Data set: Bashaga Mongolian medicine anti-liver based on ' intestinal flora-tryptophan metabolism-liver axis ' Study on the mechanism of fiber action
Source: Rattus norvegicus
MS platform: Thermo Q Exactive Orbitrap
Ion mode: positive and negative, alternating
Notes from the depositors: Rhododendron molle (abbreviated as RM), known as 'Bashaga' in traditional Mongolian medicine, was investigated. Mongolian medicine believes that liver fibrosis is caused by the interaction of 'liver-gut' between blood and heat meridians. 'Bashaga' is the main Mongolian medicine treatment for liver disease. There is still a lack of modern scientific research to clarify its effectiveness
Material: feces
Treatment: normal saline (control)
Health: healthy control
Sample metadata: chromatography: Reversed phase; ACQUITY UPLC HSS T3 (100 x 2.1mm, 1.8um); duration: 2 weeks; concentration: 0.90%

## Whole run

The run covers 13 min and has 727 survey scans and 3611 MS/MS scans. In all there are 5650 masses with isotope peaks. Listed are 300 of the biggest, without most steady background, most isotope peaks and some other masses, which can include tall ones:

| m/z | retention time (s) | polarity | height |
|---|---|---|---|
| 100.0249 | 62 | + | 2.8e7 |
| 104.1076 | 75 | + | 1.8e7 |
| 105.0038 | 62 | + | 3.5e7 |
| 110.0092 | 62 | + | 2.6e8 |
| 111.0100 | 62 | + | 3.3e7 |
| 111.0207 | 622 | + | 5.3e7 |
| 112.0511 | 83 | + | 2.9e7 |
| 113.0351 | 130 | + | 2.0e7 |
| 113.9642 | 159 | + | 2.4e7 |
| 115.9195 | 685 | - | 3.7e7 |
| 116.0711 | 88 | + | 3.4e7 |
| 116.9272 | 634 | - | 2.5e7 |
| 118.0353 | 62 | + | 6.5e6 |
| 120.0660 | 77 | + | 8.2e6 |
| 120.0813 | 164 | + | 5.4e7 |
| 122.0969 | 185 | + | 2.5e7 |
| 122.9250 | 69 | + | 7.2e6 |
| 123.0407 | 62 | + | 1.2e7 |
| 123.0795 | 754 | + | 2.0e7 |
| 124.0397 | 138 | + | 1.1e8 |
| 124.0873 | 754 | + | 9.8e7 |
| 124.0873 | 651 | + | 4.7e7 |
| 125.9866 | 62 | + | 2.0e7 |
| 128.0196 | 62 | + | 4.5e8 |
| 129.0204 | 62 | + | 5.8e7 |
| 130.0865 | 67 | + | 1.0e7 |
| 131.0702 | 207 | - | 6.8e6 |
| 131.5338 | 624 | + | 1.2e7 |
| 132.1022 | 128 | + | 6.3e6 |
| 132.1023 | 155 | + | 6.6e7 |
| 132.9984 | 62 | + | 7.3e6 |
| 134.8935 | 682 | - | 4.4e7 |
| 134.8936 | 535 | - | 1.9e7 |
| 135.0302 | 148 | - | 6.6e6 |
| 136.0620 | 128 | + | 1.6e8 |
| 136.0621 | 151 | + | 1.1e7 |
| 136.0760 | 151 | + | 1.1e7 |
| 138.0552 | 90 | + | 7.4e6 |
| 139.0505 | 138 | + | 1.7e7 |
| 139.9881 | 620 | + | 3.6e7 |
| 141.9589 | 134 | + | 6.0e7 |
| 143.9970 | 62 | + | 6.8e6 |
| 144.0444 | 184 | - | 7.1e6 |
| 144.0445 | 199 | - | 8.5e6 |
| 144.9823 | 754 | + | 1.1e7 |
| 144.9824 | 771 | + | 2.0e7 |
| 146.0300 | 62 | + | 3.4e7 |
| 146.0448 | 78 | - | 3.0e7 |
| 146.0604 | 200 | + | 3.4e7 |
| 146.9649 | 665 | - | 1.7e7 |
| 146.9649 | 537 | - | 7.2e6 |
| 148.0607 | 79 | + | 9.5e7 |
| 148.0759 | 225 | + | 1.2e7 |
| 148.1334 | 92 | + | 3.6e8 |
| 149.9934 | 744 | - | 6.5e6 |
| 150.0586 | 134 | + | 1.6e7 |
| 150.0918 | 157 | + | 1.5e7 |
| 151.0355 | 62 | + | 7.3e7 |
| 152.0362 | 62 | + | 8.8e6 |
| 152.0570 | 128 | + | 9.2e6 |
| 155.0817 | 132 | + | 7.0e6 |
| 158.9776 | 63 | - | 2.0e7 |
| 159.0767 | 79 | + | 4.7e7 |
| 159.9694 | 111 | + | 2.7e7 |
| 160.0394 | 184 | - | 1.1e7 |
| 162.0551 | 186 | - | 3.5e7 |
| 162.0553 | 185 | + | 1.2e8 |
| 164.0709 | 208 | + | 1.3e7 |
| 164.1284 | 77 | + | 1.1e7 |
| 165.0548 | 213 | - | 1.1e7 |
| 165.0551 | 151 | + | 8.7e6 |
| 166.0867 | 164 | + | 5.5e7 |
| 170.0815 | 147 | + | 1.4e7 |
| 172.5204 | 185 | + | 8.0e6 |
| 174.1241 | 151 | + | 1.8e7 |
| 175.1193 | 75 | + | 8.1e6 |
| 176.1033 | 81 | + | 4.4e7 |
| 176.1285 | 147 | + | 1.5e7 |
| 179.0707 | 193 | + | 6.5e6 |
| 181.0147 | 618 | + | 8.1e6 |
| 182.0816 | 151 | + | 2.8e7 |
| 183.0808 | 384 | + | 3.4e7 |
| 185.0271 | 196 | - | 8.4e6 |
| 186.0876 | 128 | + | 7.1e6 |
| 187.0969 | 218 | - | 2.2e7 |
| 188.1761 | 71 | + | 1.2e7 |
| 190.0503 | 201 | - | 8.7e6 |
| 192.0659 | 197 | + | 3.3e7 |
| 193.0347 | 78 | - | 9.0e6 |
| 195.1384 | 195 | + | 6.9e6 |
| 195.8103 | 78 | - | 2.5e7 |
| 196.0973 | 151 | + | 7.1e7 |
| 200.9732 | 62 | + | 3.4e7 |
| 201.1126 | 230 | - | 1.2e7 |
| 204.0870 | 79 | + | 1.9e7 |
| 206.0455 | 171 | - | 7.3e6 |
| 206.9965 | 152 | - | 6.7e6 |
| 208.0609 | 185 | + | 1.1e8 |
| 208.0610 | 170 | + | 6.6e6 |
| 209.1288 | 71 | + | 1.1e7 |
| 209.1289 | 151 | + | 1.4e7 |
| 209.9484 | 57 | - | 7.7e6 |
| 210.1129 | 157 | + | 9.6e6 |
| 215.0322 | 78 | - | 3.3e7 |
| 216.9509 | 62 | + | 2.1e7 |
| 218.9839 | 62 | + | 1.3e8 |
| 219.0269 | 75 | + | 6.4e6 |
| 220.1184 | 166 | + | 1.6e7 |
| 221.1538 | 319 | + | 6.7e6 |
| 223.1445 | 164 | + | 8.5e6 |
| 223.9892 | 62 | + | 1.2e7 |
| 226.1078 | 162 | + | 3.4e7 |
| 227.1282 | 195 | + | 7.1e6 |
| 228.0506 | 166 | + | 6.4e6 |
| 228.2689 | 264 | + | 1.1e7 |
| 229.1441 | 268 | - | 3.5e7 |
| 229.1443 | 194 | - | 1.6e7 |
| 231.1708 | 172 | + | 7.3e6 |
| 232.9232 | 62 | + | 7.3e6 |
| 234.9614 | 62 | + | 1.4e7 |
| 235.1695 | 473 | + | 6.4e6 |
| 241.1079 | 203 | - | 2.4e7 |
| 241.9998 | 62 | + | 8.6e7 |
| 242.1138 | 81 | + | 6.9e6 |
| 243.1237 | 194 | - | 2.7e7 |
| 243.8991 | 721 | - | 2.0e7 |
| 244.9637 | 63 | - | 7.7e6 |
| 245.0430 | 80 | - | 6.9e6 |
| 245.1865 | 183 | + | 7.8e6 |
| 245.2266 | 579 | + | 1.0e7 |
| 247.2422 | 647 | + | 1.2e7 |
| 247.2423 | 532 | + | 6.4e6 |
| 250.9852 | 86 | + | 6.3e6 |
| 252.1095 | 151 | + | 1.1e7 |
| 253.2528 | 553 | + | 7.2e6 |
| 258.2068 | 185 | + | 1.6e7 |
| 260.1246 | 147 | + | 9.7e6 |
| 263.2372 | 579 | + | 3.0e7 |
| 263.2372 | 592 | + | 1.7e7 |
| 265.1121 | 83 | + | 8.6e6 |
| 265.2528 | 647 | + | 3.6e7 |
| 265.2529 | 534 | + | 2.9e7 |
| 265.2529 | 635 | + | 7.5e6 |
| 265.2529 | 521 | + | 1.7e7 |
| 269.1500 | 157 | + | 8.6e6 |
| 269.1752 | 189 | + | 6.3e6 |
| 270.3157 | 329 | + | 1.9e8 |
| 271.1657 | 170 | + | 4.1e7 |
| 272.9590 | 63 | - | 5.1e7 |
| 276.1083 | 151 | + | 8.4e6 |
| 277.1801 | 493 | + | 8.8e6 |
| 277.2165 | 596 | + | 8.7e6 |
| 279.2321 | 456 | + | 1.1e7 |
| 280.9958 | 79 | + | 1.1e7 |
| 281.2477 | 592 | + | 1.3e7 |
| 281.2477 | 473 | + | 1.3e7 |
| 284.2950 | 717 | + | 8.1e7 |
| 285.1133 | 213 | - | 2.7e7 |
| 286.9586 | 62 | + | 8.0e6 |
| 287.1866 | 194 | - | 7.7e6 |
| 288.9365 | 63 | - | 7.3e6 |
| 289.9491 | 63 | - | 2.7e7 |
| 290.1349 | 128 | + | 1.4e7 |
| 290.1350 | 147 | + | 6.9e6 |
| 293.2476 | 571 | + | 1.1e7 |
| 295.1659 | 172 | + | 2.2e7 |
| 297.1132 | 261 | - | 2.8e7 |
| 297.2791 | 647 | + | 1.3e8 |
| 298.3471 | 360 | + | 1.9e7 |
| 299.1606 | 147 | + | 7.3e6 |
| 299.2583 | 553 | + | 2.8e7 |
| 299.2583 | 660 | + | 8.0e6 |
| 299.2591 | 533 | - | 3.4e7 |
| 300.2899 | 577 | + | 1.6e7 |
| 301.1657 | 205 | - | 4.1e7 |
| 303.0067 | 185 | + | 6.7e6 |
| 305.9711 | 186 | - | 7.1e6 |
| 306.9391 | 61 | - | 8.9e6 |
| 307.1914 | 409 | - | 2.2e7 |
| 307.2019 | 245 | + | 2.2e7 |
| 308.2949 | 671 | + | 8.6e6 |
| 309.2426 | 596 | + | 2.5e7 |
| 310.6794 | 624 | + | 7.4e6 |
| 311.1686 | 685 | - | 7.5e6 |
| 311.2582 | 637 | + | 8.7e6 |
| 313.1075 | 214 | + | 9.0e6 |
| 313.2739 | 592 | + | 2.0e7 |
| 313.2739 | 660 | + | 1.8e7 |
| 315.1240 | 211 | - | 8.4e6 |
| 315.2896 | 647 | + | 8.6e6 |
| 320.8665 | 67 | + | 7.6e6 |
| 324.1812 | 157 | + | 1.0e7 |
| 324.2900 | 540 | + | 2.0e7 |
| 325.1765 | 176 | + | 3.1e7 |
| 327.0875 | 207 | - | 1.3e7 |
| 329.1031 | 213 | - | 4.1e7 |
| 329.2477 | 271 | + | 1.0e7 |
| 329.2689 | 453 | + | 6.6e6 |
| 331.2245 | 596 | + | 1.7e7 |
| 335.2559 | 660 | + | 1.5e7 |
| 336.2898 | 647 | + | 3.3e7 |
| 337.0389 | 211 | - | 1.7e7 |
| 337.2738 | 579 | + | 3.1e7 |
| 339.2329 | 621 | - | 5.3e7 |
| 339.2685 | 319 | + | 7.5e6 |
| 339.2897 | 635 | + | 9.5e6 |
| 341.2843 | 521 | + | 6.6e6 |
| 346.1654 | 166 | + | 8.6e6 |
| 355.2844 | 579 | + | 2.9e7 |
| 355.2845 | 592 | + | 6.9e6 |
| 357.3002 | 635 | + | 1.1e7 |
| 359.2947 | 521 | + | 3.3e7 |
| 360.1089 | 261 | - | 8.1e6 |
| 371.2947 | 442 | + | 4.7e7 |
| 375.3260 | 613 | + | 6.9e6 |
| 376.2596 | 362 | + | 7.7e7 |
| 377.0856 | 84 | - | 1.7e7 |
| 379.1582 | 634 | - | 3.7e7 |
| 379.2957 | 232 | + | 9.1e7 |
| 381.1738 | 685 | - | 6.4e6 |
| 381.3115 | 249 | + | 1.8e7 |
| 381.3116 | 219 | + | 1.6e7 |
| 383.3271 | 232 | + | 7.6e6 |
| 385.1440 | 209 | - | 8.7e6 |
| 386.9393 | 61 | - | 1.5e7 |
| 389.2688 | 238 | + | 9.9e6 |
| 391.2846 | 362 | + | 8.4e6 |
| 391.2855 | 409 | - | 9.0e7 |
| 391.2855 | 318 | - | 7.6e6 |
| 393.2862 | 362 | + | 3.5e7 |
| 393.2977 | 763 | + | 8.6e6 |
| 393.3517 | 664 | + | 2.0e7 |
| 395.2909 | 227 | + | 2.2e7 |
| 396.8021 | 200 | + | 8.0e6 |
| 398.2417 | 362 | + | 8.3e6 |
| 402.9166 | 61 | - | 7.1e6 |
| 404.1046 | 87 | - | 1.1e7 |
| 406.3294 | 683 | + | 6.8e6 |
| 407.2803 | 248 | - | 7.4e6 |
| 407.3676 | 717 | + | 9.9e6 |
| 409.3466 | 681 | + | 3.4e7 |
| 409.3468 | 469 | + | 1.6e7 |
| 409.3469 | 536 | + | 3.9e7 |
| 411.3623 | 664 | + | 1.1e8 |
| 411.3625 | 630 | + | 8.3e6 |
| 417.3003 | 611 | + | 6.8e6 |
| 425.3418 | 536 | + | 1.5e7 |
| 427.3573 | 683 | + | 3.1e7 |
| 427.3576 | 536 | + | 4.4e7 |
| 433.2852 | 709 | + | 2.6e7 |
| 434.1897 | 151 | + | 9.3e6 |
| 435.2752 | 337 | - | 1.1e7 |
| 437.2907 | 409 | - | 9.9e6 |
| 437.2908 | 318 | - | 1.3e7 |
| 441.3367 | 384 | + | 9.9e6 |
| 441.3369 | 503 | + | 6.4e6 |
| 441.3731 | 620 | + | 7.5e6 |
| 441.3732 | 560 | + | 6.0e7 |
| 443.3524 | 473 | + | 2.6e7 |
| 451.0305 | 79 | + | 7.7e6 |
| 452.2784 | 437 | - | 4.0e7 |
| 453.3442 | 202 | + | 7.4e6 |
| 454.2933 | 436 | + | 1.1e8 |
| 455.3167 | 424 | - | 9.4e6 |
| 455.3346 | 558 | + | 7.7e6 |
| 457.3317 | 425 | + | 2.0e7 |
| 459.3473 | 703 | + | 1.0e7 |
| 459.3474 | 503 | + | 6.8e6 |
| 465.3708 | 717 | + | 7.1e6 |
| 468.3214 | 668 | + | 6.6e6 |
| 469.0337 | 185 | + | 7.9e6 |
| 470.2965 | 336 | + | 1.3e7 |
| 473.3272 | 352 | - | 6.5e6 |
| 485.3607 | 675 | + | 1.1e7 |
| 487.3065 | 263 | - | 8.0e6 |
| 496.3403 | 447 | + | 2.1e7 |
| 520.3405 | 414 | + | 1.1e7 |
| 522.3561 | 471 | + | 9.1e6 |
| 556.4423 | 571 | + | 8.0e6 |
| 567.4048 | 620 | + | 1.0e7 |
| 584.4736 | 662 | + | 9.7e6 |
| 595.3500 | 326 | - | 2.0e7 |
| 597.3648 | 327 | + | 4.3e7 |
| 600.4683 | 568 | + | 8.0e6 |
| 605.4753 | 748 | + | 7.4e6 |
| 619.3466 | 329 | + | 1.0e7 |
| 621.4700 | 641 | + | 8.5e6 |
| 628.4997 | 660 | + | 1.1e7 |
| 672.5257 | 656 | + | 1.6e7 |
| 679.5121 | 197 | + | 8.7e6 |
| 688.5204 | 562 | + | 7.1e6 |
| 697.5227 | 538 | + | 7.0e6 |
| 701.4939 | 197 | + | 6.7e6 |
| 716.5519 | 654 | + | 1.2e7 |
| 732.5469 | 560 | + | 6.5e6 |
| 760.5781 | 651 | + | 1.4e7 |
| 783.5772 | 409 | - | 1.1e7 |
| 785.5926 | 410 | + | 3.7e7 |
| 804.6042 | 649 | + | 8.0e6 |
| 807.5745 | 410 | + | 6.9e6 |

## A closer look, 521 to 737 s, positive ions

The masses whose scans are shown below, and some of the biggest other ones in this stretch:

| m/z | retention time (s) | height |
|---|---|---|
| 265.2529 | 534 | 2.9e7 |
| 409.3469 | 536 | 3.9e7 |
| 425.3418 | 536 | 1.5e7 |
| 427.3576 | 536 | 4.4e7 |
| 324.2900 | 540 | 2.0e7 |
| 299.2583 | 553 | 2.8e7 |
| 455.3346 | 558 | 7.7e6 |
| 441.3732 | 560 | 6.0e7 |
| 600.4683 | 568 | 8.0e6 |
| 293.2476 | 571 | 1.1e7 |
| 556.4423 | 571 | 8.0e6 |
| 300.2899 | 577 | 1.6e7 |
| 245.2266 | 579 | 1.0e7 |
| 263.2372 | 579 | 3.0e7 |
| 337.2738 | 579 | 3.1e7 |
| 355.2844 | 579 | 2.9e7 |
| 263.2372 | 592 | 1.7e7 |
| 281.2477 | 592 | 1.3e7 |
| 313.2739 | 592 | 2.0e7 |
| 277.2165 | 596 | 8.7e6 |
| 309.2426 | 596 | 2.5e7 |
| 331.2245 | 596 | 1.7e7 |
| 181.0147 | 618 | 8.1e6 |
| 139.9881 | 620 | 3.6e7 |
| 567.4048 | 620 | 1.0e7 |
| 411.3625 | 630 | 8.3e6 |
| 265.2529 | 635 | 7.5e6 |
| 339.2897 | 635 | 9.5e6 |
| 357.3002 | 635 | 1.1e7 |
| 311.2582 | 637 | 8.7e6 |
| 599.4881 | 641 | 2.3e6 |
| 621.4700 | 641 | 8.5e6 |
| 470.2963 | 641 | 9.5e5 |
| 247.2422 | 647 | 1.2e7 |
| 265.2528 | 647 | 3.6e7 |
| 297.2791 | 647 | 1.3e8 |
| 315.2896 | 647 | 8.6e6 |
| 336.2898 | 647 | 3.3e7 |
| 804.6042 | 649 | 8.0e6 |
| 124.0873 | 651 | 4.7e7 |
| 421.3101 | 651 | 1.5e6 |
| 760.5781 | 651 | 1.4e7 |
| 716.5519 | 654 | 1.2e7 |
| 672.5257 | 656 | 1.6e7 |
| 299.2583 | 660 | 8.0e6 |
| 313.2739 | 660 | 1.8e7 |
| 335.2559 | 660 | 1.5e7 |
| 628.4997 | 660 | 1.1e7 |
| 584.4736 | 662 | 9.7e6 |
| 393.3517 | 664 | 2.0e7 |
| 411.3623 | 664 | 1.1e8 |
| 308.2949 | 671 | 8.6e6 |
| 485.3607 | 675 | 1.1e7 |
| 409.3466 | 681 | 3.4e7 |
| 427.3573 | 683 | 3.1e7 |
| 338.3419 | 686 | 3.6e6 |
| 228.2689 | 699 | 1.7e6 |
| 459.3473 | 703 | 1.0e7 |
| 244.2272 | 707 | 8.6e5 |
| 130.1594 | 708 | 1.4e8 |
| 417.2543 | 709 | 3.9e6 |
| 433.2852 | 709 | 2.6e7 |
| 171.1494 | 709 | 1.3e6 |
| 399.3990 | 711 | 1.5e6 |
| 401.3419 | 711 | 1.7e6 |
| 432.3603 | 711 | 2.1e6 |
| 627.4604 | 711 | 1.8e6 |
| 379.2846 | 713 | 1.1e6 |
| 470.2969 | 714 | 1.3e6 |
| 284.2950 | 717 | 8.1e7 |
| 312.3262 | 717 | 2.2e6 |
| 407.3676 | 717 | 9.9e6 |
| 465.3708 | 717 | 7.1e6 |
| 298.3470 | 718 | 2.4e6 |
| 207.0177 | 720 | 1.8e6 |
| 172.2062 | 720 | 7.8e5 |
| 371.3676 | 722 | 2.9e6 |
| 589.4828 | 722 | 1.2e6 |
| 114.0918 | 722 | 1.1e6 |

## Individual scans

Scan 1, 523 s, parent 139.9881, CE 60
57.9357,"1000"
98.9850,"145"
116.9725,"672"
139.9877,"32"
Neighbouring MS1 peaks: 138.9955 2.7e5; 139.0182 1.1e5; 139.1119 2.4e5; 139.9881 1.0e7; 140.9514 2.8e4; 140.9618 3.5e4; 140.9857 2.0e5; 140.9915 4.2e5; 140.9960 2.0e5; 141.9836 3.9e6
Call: Reads as inorganic or metal-containing ion. (p = 0.80)

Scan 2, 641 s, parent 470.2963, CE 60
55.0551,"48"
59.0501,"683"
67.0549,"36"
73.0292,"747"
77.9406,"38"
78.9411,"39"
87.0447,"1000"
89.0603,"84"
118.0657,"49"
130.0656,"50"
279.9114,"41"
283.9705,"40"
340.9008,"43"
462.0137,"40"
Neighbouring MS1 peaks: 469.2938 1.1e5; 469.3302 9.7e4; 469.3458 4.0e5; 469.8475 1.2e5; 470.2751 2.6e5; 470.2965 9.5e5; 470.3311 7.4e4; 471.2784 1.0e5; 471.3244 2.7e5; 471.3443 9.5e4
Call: Ion formula probably C21H44NO10+. (p = 0.57).
Assigned peaks: 89.0603: C4H9O2+; 87.0447: C4H7O2+; 73.0292: C3H5O2+; 59.0501: C3H7O+; 55.0551: C4H7+

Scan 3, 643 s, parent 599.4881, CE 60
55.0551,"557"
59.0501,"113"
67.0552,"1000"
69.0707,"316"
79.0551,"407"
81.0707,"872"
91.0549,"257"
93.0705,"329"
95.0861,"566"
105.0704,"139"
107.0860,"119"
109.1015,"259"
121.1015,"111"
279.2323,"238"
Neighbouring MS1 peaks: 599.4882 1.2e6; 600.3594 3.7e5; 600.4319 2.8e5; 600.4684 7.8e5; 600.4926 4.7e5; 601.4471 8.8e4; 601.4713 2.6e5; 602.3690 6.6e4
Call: Ion formula probably C35H67O7+.
Assigned peaks: 121.1015: C9H13+; 109.1015: C8H13+; 107.0860: C8H11+; 105.0704: C8H9+; 95.0861: C7H11+; 93.0705: C7H9+; 91.0549: C7H7+; 81.0707: C6H9+; 79.0551: C6H7+; 69.0707: C5H9+; 67.0552: C5H7+; 59.0501: C3H7O+; 55.0551: C4H7+

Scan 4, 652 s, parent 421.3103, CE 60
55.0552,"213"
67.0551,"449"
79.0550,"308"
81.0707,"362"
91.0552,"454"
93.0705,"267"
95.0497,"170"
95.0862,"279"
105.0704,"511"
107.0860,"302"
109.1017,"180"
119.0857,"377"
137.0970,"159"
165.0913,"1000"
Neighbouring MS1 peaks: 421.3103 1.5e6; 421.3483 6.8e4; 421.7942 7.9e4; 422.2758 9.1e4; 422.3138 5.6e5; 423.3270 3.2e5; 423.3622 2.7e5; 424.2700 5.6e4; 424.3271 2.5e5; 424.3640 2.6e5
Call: Ion formula probably C29H41O2+. (p = 0.54).
Ranked candidates for C29H40O2 [M+H]+: CC(C)=CCCC(C)=CC=CC(C)=CC=CC1(C)CCc2c(C)c(O)c(C)c(C)c2O1 (13%); something else (87%)
Assigned peaks: 165.0913: C10H13O2+; 137.0970: C9H13O+; 119.0857: C9H11+; 109.1017: C8H13+; 107.0860: C8H11+; 105.0704: C8H9+; 95.0862: C7H11+; 95.0497: C6H7O+; 93.0705: C7H9+; 91.0552: C7H7+; 81.0707: C6H9+; 79.0550: C6H7+; 67.0551: C5H7+; 55.0552: C4H7+

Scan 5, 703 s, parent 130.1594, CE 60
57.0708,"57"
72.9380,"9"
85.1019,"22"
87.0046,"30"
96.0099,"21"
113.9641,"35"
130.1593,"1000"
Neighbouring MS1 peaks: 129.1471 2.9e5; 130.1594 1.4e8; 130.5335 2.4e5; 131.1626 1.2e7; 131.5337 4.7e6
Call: Ion formula probably C8H20N+.

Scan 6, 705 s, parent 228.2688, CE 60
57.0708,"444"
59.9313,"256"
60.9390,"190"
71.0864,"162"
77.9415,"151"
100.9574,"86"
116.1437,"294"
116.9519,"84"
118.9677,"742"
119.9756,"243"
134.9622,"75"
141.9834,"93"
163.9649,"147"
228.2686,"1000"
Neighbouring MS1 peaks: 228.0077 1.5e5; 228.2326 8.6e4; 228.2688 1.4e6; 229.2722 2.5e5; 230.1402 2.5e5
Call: Ion formula probably C15H34N+.

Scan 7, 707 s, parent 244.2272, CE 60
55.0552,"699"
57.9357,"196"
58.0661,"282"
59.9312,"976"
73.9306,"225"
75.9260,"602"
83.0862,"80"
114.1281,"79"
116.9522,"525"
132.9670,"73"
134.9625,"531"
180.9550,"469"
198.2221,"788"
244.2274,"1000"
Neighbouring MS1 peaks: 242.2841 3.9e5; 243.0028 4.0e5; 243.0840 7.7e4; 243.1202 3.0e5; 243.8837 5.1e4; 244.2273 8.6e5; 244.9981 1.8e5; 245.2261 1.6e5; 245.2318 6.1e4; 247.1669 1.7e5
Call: Likely formula C14H29NO2 ([M+H]+, ion C14H30NO2+). Much of the strong signal is not assigned to this ion.

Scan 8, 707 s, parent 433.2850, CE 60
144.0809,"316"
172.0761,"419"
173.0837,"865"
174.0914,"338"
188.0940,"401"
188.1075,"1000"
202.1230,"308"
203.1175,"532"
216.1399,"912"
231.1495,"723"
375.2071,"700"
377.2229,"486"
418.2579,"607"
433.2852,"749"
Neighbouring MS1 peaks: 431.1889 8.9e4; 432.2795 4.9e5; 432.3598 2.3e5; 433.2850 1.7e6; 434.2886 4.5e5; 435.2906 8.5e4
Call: Likely CCOc1ccc2c(c1)C(C)=CC(C)(C)N2c1cc(OCC)cc2c1NC(C)(C)C=C2C (C28H36N2O2, [M+H]+). (p = 0.73).
Ranked candidates for C28H36N2O2 [M+H]+: CCOc1ccc2c(c1)C(C)=CC(C)(C)N2c1cc(OCC)cc2c1NC(C)(C)C=C2C (73%); something else (27%)
Assigned peaks: 433.2852: C28H37N2O2+ precursor; 216.1399: C14H18NO+; 202.1230: C13H16NO+; 188.1075: C12H14NO+; 174.0914: C11H12NO+; 173.0837: C11H11NO+•; 172.0761: C11H10NO+; 144.0809: C10H10N+

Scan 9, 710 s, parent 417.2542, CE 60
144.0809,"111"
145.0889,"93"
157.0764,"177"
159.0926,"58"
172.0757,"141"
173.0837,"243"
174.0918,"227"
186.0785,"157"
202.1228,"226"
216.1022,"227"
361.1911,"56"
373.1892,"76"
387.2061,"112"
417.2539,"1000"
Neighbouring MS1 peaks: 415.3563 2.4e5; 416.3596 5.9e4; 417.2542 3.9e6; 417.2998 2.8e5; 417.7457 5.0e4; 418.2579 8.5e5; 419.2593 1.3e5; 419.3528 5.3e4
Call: Low-mass fragments fit 159.0926 C10H11N2+, 157.0764 C10H9N2+. Formula: undetermined. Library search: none.

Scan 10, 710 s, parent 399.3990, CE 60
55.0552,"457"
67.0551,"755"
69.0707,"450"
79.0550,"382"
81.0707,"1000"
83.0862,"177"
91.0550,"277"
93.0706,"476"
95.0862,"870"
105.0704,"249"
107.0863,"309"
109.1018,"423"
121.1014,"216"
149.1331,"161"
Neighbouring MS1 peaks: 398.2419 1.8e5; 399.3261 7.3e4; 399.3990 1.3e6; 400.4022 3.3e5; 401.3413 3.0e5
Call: Ion formula probably C29H51+. (p = 0.54).
Assigned peaks: 149.1331: C11H17+; 121.1014: C9H13+; 109.1018: C8H13+; 107.0863: C8H11+; 105.0704: C8H9+; 95.0862: C7H11+; 93.0706: C7H9+; 91.0550: C7H7+; 83.0862: C6H11+; 81.0707: C6H9+; 79.0550: C6H7+; 69.0707: C5H9+; 67.0551: C5H7+; 55.0552: C4H7+

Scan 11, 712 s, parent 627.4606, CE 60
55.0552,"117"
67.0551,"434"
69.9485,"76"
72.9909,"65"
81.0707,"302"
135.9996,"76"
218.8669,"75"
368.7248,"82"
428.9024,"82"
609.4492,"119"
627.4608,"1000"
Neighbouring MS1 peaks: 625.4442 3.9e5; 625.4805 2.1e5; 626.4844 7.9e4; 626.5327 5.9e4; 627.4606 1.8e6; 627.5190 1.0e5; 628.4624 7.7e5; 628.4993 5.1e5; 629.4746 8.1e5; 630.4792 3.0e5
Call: Ion formula probably C37H64NaO6+. (p = 0.50).
Ranked candidates for C37H64O6 [M+Na]+: CCCCCC1OC1CC=CCCCCCCCC(=O)OCOC(=O)CCCCCCCC=CCC1OC1CCCCC (13%); something else (87%)
Assigned peaks: 627.4608: C37H64NaO6+ precursor; 81.0707: C6H9+; 67.0551: C5H7+; 55.0552: C4H7+

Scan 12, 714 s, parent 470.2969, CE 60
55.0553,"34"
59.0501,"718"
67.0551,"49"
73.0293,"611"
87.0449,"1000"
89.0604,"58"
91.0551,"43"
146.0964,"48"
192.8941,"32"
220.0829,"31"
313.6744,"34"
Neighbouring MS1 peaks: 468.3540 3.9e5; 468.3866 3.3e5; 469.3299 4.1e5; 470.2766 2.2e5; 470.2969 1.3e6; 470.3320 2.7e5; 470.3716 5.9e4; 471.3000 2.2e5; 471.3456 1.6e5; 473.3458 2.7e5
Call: Ion formula probably C21H44NO10+. (p = 0.57).
Assigned peaks: 91.0551: C7H7+; 89.0604: C4H9O2+; 87.0449: C4H7O2+; 73.0293: C3H5O2+; 67.0551: C5H7+; 59.0501: C3H7O+

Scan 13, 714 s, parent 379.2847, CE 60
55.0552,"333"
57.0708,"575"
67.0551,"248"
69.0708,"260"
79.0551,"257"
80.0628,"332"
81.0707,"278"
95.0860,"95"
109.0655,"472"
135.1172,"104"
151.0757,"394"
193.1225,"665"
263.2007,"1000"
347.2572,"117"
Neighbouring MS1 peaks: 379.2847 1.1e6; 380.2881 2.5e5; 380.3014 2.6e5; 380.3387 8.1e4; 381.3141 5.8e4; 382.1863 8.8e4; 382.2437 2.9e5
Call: Likely formula C23H38O4 ([M+H]+, ion C23H39O4+). (p = 0.87).
Assigned peaks: 193.1225: C12H17O2+; 151.0757: C9H11O2+; 135.1172: C10H15+; 109.0655: C7H9O+; 95.0860: C7H11+; 81.0707: C6H9+; 79.0551: C6H7+; 69.0708: C5H9+; 67.0551: C5H7+; 57.0708: C4H9+; 55.0552: C4H7+

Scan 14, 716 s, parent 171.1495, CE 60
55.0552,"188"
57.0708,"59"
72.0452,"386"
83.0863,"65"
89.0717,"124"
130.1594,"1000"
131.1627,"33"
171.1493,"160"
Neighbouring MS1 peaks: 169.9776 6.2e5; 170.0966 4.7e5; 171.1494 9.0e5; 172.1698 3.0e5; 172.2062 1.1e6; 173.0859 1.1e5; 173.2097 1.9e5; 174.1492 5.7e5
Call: [M+H]+ of C9H18N2O; best candidate, uncertain: 3-Cyclohexyl-1,1-dimethylurea, CN(C)C(=O)NC1CCCCC1. Much of the strong signal is not assigned to this ion.

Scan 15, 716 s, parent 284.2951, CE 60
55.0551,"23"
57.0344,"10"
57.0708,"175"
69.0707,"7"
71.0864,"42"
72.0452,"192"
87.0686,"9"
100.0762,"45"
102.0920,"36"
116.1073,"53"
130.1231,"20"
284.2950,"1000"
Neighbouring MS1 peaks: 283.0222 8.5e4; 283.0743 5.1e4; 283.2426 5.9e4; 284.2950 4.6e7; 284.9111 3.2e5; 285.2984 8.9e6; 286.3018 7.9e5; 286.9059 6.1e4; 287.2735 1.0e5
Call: Tentatively N,N-dimethylhexadecanamide, CCCCCCCCCCCCCCCC(=O)N(C)C or a related isomer (C18H37NO, [M+H]+). (p = 0.63).
Assigned peaks: 284.2950: C18H38NO+ precursor; 130.1231: C7H16NO+; 116.1073: C6H14NO+; 102.0920: C5H12NO+; 100.0762: C5H10NO+; 72.0452: C3H6NO+; 71.0864: C5H11+; 57.0708: C4H9+; 57.0344: C3H5O+; 55.0551: C4H7+

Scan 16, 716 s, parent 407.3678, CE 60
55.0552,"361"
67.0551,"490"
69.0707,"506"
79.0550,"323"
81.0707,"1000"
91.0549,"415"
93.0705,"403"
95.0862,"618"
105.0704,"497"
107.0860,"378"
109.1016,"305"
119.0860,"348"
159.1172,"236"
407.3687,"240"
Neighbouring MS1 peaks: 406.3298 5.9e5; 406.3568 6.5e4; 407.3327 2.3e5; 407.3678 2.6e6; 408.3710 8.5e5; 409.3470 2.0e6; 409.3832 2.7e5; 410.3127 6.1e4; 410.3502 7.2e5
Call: The ion is C30H47+. (p = 0.91).
Assigned peaks: 407.3687: C30H47+ precursor; 159.1172: C12H15+; 119.0860: C9H11+; 109.1016: C8H13+; 107.0860: C8H11+; 105.0704: C8H9+; 95.0862: C7H11+; 93.0705: C7H9+; 91.0549: C7H7+; 81.0707: C6H9+; 79.0550: C6H7+; 69.0707: C5H9+; 67.0551: C5H7+; 55.0552: C4H7+

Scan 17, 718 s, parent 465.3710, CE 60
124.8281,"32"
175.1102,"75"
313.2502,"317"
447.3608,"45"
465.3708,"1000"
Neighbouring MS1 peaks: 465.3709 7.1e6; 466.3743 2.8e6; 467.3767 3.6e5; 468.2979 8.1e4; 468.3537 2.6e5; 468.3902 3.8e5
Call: Ion formula probably C30H50NaO2+.

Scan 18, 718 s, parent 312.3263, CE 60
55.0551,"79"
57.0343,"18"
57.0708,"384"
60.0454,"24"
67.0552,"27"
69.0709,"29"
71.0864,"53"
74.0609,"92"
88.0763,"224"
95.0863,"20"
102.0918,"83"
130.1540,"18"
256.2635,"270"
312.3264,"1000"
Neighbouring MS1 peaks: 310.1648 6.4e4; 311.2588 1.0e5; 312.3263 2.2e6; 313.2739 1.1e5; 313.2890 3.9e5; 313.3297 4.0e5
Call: Tentatively N-(4-methylpentyl)tetradecanamide, CCCCCCCCCCCCCC(=O)NCCCC(C)C or a related isomer (C20H41NO, [M+H]+). (p = 0.52).
Assigned peaks: 312.3264: C20H42NO+ precursor; 102.0918: C5H12NO+; 95.0863: C7H11+; 88.0763: C4H10NO+; 74.0609: C3H8NO+; 71.0864: C5H11+; 69.0709: C5H9+; 67.0552: C5H7+; 60.0454: C2H6NO+; 57.0708: C4H9+; 57.0343: C3H5O+; 55.0551: C4H7+

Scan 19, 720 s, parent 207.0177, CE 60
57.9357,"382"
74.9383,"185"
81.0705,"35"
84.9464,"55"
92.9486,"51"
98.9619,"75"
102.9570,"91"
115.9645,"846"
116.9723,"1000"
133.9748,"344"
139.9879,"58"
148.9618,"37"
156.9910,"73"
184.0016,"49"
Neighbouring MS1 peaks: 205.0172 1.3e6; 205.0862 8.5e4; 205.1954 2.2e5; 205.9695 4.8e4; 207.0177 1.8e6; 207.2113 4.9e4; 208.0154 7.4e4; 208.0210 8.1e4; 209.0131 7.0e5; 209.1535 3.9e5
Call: Reads as inorganic or metal-containing ion. (p = 0.80)

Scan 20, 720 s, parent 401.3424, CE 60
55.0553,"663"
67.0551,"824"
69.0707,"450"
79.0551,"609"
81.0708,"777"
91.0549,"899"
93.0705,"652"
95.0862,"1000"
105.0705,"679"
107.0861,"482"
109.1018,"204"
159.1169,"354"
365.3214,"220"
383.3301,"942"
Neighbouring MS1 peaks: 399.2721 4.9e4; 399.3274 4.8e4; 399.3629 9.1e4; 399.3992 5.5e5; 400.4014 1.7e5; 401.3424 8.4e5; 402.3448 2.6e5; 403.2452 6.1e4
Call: The ion is C27H45O2+. (p = 1.00).
Ranked candidates for C27H44O2 [M+H]+: alfacalcidol, C=C1C(=CC=C2CCCC3(C)C2CCC3C(C)CCCC(C)C)CC(O)CC1O (20%); Calcidiol, C=C1CCC(O)CC1=CC=C1CCCC2(C)C1CCC2C(C)CCCC(C)(C)O (9%); C=C1C(=CC=C2CCCC3(C)C2CCC3C(C)CCCC(C)(C)O)CCCC1O (6%); C=C1CC(O)C(O)CC1=CC=C1CCCC2(C)C1CCC2C(C)CCCC(C)C (6%); something else (59%)
Assigned peaks: 365.3214: C27H41+ (loss of 2 H2O); 159.1169: C12H15+; 109.1018: C8H13+; 107.0861: C8H11+; 105.0705: C8H9+; 95.0862: C7H11+; 93.0705: C7H9+; 91.0549: C7H7+; 81.0708: C6H9+; 79.0551: C6H7+; 69.0707: C5H9+; 67.0551: C5H7+; 55.0553: C4H7+

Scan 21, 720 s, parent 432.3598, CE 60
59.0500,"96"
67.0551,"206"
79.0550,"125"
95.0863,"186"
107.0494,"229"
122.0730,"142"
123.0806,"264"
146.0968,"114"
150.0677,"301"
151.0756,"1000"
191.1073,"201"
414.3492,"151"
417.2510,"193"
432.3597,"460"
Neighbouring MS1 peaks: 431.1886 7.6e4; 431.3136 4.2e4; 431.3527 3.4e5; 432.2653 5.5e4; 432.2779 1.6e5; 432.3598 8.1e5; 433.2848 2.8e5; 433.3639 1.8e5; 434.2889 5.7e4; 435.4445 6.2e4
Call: Low-mass fragments fit 146.0968 C10H12N+, 107.0494 C7H7O+, 95.0863 C7H11+, 79.0550 C6H7+, 67.0551 C5H7+, 59.0500 C3H7O+. Formula: undetermined. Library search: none.

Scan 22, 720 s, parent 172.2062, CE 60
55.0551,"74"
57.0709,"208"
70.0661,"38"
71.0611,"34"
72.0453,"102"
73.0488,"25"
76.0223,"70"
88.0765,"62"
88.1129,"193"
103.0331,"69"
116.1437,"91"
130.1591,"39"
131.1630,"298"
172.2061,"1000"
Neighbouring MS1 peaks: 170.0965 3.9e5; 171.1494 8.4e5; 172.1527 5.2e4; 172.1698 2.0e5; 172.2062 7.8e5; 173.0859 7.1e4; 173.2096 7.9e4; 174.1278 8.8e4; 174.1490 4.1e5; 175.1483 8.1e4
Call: Likely formula C11H25N ([M+H]+, ion C11H26N+).

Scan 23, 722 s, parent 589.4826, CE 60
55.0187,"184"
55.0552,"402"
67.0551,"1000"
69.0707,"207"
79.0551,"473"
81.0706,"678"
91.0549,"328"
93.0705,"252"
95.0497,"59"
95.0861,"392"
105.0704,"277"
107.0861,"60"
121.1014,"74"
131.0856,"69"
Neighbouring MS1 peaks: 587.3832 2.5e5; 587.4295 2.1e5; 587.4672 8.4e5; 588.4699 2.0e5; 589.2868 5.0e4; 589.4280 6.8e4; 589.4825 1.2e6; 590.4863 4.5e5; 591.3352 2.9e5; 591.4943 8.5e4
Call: Ion formula probably C37H65O5+. (p = 0.62).
Ranked candidates for C37H64O5 [M+H]+: CCCCCCCCCCC1OC1CCC1OC1CCC1OC1CCCCCCCCCCCCC1=CC(C)OC1=O (11%); something else (89%)
Assigned peaks: 131.0856: C10H11+; 121.1014: C9H13+; 107.0861: C8H11+; 105.0704: C8H9+; 95.0861: C7H11+; 95.0497: C6H7O+; 93.0705: C7H9+; 91.0549: C7H7+; 81.0706: C6H9+; 79.0551: C6H7+; 69.0707: C5H9+; 67.0551: C5H7+; 55.0552: C4H7+; 55.0187: C3H3O+

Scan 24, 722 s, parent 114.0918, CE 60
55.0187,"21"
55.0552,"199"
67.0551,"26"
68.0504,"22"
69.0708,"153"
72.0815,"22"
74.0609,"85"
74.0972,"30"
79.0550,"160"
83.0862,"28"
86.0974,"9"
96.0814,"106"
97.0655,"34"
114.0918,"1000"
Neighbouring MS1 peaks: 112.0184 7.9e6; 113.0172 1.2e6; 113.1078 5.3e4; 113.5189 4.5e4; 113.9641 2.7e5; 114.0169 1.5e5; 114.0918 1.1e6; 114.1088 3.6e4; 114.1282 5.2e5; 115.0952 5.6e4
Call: Likely Caprolactam, OC1=NCCCCC1 (C6H11NO, [M+H]+). (p = 0.71).
Ranked candidates for C6H11NO [M+H]+: Caprolactam, OC1=NCCCCC1 (71%); Cyclohexanone oxime, ON=C1CCCCC1 (7%); something else (22%)
Assigned peaks: 114.0918: C6H12NO+ precursor; 97.0655: C6H9O+ (loss of NH3); 96.0814: C6H10N+ (loss of H2O); 86.0974: C5H12N+ (loss of CO); 79.0550: C6H7+ (loss of H2O + NH3); 74.0609: C3H8NO+ (loss of C3H4); 72.0815: C4H10N+ (loss of C2H2O); 69.0708: C5H9+ (loss of CH3NO); 68.0504: C4H6N+ (loss of C2H6O); 67.0551: C5H7+ (loss of CH5NO); 55.0552: C4H7+ (loss of C2H5NO); 55.0187: C3H3O+ (loss of C3H9N)

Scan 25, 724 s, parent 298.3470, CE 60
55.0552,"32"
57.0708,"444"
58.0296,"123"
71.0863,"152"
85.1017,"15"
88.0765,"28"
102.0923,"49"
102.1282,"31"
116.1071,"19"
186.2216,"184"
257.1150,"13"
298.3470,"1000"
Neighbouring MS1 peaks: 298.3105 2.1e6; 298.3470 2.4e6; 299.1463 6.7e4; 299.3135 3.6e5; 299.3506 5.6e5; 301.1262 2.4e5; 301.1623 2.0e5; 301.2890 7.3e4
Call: Ion formula probably C20H44N+. The call may need more than this one scan. (p = 0.83).
Assigned peaks: 298.3470: C20H44N+ precursor; 102.1282: C6H16N+; 71.0863: C5H11+; 57.0708: C4H9+; 55.0552: C4H7+

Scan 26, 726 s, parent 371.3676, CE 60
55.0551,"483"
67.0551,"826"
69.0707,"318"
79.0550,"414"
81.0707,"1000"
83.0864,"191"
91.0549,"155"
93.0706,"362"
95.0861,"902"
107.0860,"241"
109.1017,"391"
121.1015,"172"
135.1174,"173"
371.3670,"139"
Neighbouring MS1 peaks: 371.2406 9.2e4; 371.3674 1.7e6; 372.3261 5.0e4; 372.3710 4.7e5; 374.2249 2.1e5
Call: The ion is C27H47+. (p = 0.90).
Assigned peaks: 371.3670: C27H47+ precursor; 135.1174: C10H15+; 121.1015: C9H13+; 109.1017: C8H13+; 107.0860: C8H11+; 95.0861: C7H11+; 93.0706: C7H9+; 91.0549: C7H7+; 83.0864: C6H11+; 81.0707: C6H9+; 79.0550: C6H7+; 69.0707: C5H9+; 67.0551: C5H7+; 55.0551: C4H7+

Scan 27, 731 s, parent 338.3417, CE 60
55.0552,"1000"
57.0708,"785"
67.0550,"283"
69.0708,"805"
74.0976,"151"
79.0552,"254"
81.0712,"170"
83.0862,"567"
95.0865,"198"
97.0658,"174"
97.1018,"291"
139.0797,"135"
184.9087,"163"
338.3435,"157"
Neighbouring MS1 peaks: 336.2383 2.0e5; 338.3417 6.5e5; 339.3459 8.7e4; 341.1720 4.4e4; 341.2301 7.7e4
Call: Likely formula C22H43NO ([M+H]+, ion C22H44NO+). (p = 0.80).
Assigned peaks: 338.3435: C22H44NO+ precursor; 97.1018: C7H13+; 97.0658: C6H9O+; 95.0865: C7H11+; 83.0862: C6H11+; 81.0712: C6H9+; 79.0552: C6H7+; 74.0976: C4H12N+; 69.0708: C5H9+; 67.0550: C5H7+; 57.0708: C4H9+; 55.0552: C4H7+

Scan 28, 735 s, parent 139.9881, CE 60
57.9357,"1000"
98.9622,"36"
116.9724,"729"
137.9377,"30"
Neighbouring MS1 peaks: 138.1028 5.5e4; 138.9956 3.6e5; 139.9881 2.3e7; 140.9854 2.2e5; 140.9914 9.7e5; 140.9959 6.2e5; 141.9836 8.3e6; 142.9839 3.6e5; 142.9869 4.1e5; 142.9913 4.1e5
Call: Reads as inorganic or metal-containing ion. (p = 0.80)

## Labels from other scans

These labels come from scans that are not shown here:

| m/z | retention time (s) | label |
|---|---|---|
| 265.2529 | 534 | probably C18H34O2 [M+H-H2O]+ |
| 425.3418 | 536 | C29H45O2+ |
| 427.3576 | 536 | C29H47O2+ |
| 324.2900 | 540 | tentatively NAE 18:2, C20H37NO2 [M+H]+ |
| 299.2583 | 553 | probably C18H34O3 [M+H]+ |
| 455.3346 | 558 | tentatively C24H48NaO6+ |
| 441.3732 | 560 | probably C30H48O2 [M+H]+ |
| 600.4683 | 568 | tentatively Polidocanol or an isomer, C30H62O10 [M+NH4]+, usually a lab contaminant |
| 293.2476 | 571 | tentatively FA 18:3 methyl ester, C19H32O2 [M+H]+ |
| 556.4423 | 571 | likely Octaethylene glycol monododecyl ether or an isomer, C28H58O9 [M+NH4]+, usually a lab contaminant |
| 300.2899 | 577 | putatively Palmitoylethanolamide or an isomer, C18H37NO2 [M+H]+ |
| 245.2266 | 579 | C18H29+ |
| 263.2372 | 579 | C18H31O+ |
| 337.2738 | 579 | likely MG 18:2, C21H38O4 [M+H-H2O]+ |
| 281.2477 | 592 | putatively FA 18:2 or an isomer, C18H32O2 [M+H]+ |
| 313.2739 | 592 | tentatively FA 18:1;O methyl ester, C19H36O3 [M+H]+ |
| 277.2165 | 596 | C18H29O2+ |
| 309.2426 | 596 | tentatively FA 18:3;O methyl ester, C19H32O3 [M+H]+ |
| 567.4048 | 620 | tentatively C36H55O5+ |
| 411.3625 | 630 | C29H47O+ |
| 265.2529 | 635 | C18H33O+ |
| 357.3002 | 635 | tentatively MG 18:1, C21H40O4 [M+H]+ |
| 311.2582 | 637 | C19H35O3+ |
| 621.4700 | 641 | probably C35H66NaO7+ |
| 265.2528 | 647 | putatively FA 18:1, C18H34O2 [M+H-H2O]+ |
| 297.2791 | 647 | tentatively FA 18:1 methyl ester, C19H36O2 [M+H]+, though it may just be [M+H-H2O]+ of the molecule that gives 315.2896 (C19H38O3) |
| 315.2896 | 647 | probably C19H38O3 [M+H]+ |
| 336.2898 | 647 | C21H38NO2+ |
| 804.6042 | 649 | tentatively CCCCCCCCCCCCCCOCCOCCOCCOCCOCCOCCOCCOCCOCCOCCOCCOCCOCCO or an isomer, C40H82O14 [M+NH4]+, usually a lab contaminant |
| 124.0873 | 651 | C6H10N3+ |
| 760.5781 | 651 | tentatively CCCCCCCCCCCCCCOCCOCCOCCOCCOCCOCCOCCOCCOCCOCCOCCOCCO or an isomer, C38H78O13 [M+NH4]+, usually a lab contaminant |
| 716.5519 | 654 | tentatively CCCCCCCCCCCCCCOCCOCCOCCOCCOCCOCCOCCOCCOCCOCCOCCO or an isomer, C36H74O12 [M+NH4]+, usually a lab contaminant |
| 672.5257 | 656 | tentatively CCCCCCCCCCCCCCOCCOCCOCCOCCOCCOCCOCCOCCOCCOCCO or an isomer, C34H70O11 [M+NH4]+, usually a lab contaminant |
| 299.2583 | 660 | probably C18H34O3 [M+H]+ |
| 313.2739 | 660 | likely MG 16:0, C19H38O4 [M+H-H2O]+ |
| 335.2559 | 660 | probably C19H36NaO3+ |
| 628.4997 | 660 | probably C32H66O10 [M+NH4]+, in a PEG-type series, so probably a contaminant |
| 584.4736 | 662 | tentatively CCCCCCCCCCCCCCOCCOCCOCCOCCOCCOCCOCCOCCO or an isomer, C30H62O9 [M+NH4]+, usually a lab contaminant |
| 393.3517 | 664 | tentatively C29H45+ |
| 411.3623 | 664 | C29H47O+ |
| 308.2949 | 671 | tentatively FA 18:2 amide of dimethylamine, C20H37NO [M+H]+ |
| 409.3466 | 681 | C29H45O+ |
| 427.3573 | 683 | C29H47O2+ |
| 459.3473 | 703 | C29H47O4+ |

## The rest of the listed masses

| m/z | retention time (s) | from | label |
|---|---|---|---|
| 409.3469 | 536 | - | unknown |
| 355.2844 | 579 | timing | probably [M+H]+ of the molecule that gives 337.2738 (likely MG 18:2) |
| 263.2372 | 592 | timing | probably [M+H-H2O]+ of the molecule that gives 281.2477 (putatively FA 18:2 or an isomer) |
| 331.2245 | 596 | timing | probably [M+Na]+ of the molecule that gives 309.2426 (tentatively FA 18:3;O methyl ester) |
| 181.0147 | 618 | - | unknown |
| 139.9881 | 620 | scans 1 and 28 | probably an inorganic or metal-containing ion |
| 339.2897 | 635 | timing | probably [M+H-H2O]+ of the molecule that gives 357.3002 (tentatively MG 18:1) |
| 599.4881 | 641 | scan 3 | tentatively C35H67O7+ |
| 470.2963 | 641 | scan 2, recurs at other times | tentatively C21H44NO10+ (perhaps background, or a peak's tail) |
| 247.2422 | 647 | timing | probably [M+H-2H2O]+ of the molecule that gives 265.2528 (putatively FA 18:1) |
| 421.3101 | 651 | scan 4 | tentatively C29H41O2+ |
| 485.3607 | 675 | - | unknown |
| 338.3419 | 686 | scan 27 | probably C22H43NO [M+H]+ |
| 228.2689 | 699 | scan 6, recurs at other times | tentatively C15H34N+ (perhaps background, or a peak's tail) |
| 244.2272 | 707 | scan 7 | probably C14H29NO2 [M+H]+ (the spectrum may be mixed) |
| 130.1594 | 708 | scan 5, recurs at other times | tentatively C8H20N+ (perhaps background, or a peak's tail) |
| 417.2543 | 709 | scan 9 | unknown |
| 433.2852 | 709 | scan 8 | likely CCOc1ccc2c(c1)C(C)=CC(C)(C)N2c1cc(OCC)cc2c1NC(C)(C)C=C2C, C28H36N2O2 [M+H]+, usually a lab contaminant |
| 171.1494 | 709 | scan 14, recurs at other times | tentatively 3-Cyclohexyl-1,1-dimethylurea, C9H18N2O [M+H]+ (the spectrum may be mixed) (perhaps background, or a peak's tail) |
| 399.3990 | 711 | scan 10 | tentatively C29H51+ |
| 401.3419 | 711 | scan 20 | C27H45O2+ |
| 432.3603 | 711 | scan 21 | unknown |
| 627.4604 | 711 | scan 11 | tentatively C37H64NaO6+ |
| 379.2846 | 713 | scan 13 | probably C23H38O4 [M+H]+ |
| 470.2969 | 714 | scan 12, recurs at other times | tentatively C21H44NO10+ (perhaps background, or a peak's tail) |
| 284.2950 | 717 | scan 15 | tentatively N,N-dimethylhexadecanamide or an isomer, C18H37NO [M+H]+, usually a lab contaminant |
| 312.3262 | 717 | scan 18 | tentatively N-(4-methylpentyl)tetradecanamide or an isomer, C20H41NO [M+H]+ |
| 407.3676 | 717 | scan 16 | C30H47+ |
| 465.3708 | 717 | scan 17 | tentatively C30H50NaO2+ |
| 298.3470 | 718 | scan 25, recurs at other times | tentatively C20H44N+ (perhaps background, or a peak's tail) |
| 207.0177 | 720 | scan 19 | probably an inorganic or metal-containing ion |
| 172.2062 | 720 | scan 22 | probably C11H25N [M+H]+ |
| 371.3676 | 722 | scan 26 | C27H47+ |
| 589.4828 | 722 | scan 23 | tentatively C37H65O5+ |
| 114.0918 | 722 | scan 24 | likely Caprolactam, C6H11NO [M+H]+, usually a lab contaminant |

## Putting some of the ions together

- At 579 s, 2 masses probably come from one molecule, likely MG 18:2 (C21H38O4): 337.2738 [M+H-H2O]+ and 355.2844 [M+H]+.
- At 592 s, 2 masses probably come from one molecule, putatively FA 18:2 or an isomer (C18H32O2): 281.2477 [M+H]+ and 263.2372 [M+H-H2O]+.
- At 596 s, 2 masses probably come from one molecule, tentatively FA 18:3;O methyl ester (C19H32O3): 309.2426 [M+H]+ and 331.2245 [M+Na]+.
- At 635 s, 2 masses probably come from one molecule, tentatively MG 18:1 (C21H40O4): 357.3002 [M+H]+ and 339.2897 [M+H-H2O]+.
- At 647 s, 2 masses probably come from one molecule, putatively FA 18:1 (C18H34O2): 265.2528 [M+H-H2O]+ and 247.2422 [M+H-2H2O]+.